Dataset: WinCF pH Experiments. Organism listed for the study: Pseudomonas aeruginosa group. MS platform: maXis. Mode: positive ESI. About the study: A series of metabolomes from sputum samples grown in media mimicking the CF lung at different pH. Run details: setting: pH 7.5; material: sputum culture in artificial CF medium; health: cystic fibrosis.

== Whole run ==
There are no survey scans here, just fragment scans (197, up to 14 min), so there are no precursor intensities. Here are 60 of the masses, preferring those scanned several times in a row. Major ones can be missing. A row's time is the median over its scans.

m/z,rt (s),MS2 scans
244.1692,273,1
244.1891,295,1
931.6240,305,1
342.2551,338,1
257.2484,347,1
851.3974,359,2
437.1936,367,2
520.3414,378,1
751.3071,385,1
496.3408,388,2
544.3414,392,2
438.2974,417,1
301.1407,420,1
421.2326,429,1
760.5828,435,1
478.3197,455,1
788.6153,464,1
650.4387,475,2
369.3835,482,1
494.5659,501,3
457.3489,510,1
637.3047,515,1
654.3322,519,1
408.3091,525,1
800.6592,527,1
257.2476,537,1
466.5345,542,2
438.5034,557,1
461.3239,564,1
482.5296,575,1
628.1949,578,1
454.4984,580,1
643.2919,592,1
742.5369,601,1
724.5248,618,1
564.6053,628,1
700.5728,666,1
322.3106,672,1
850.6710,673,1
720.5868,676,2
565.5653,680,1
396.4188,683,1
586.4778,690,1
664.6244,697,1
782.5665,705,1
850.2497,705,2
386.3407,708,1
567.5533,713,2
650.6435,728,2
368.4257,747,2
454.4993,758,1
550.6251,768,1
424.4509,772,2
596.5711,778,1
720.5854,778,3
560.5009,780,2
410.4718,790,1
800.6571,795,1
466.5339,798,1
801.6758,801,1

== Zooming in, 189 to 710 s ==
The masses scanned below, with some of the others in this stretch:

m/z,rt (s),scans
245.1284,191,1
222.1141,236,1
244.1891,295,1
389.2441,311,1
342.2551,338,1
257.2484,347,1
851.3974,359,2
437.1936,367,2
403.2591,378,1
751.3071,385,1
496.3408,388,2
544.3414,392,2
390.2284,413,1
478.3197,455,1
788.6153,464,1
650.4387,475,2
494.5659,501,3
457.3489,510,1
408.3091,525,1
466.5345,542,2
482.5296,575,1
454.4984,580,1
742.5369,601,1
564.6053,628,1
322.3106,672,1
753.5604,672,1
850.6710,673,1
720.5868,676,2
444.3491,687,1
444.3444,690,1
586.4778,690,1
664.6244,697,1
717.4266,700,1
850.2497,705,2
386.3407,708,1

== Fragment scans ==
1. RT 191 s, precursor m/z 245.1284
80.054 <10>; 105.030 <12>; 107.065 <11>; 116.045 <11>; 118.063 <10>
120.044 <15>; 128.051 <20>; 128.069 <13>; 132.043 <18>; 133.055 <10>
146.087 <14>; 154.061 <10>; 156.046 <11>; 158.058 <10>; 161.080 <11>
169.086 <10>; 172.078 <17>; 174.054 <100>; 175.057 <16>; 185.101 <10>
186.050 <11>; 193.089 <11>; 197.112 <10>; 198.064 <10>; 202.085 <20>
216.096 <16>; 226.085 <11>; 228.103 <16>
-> Likely formula C14H16N2O2 ([M+H]+, ion C14H17N2O2+). Some main peaks are unassigned, so the spectrum may be mixed.

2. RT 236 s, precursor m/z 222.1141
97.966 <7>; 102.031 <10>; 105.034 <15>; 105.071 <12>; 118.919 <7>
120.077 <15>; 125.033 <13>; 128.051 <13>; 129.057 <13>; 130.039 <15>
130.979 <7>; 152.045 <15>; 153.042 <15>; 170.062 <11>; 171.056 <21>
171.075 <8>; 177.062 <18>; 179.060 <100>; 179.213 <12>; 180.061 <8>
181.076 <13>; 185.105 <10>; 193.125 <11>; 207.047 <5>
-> Unknown.

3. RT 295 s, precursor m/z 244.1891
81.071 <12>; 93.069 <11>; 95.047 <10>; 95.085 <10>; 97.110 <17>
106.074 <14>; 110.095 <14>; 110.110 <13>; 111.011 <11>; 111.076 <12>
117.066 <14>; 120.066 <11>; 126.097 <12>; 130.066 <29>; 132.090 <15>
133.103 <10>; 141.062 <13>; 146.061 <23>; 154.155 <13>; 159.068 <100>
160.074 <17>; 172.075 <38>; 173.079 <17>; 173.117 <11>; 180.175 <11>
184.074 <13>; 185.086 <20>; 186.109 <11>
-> Fragments with one fitting formula: 173.117 C9H17O3+, 95.085 C7H11+.

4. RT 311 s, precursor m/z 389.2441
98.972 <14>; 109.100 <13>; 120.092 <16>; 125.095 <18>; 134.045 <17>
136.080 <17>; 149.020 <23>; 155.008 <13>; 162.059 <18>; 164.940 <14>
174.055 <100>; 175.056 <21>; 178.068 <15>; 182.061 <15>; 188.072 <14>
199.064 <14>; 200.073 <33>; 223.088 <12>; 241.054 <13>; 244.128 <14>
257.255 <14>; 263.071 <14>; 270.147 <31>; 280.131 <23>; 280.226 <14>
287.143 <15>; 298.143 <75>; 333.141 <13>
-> Likely formula C22H32N2O4 ([M+H]+, ion C22H33N2O4+). Some main peaks are unassigned, so the spectrum may be mixed.

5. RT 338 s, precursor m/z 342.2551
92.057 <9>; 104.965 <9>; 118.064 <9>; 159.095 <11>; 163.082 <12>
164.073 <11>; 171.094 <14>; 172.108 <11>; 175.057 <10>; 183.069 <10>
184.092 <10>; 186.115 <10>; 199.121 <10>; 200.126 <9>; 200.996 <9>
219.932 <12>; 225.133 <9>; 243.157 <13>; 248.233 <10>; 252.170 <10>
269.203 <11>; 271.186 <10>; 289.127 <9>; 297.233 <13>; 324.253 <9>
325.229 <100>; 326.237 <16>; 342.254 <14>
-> Neutral losses: NH3 to 325.229, CH3NO to 297.233. Fragments with one fitting formula: 118.064 C8H8N+. Candidate ion formulas, none certain: C18H36N3OS+ 0.11.

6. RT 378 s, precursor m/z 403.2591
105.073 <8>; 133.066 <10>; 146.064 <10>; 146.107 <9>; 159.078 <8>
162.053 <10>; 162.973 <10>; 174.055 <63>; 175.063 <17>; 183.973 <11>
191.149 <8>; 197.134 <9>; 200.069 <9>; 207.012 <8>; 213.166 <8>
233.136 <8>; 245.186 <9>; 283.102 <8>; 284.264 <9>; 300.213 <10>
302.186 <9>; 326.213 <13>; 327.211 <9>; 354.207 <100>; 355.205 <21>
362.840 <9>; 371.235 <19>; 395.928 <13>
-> Tentative composition C23H35N2O4+.
Fragment ions:
- 354.207: C22H28NO3+
- 326.213: C21H28NO2+ (loss of C2H7NO2)
- 245.186: C12H25N2O3+
- 200.069: C12H10NO2+
- 175.063: C10H9NO2+•
- 174.055: C10H8NO2+

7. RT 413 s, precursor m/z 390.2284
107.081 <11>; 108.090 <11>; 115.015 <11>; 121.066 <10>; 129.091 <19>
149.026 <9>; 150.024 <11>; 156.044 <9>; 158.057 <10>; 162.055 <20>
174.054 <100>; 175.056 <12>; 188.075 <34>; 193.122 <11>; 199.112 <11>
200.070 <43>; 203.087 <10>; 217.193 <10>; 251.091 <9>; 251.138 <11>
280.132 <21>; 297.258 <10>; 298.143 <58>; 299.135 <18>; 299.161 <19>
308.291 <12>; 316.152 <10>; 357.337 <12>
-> Tentative composition C22H32NO5+.

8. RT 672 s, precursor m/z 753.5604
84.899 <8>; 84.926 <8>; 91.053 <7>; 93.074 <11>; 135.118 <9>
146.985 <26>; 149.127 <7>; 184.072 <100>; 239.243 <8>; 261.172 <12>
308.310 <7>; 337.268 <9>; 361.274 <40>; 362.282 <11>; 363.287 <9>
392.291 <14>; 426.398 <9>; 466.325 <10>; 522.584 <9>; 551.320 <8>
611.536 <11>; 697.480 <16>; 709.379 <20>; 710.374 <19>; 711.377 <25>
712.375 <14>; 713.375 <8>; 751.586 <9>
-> Fragments with one fitting formula: 149.127 C6H17N2O2+.

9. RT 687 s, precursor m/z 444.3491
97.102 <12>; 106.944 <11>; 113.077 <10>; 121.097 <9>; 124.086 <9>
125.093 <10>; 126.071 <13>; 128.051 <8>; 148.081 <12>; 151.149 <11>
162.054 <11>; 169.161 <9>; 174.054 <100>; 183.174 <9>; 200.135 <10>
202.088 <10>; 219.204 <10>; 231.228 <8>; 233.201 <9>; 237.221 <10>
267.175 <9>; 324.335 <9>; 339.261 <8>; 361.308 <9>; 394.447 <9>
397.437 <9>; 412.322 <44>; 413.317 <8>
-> Neutral losses: CH4O to 412.322. Fragments with one fitting formula: 121.097 C4H13N2O2+. Candidate ion formulas, none certain: C28H46NO3+ 0.31.

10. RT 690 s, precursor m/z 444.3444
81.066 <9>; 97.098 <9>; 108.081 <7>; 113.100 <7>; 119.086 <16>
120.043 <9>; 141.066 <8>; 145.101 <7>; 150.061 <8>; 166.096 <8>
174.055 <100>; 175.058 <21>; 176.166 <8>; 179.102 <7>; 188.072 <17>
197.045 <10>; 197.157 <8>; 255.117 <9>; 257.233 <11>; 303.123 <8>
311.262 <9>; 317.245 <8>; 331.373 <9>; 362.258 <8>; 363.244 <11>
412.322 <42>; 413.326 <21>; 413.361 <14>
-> Fragments with one fitting formula: 145.101 C11H13+, 119.086 C9H11+, 108.081 C7H10N+. Candidate ion formulas, none certain: C28H46NO3+ 0.12.

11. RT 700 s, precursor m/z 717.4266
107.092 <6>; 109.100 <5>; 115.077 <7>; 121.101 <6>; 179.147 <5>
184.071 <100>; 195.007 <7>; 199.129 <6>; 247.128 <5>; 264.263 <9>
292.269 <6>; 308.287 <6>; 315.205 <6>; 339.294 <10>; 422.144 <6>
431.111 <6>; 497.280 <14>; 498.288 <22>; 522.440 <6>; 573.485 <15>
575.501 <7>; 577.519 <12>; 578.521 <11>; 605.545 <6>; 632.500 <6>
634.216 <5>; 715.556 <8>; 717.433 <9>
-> Fragments with one fitting formula: 121.101 C9H13+, 109.100 C8H13+.

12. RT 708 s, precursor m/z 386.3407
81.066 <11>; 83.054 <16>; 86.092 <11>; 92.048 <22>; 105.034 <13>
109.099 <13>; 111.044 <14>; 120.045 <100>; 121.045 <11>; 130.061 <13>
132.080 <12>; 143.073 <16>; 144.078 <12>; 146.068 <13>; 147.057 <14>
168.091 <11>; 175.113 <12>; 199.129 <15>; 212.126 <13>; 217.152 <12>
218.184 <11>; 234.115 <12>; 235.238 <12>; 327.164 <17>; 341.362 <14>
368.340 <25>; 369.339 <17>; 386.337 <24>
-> Fragments with one fitting formula: 111.044 C6H7O2+. Candidate ion formulas, none certain: C26H44NO+ 0.23.

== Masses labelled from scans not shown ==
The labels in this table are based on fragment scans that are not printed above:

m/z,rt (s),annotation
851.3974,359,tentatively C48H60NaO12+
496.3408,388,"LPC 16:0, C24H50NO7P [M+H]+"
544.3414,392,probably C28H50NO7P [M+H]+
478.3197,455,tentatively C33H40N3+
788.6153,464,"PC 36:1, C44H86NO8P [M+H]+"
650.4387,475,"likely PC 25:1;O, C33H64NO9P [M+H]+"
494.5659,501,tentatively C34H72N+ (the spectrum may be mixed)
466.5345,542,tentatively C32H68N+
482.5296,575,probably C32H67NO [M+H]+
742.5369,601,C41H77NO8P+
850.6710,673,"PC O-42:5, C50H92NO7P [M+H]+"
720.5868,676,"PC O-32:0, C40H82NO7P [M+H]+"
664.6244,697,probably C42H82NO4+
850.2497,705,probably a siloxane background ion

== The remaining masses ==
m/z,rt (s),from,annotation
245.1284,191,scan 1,probably C14H16N2O2 [M+H]+ (the spectrum may be mixed)
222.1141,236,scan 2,unlabelled
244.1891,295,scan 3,unlabelled
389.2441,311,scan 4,probably C22H32N2O4 [M+H]+ (the spectrum may be mixed)
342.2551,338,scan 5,unlabelled
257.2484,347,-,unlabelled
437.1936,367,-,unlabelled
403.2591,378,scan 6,tentatively C23H35N2O4+
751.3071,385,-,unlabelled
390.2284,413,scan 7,tentatively C22H32NO5+
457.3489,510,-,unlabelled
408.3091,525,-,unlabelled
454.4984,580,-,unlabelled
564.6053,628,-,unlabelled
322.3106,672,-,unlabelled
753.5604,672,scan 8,unlabelled
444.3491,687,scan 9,unlabelled
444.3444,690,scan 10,unlabelled
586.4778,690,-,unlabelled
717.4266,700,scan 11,unlabelled
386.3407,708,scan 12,unlabelled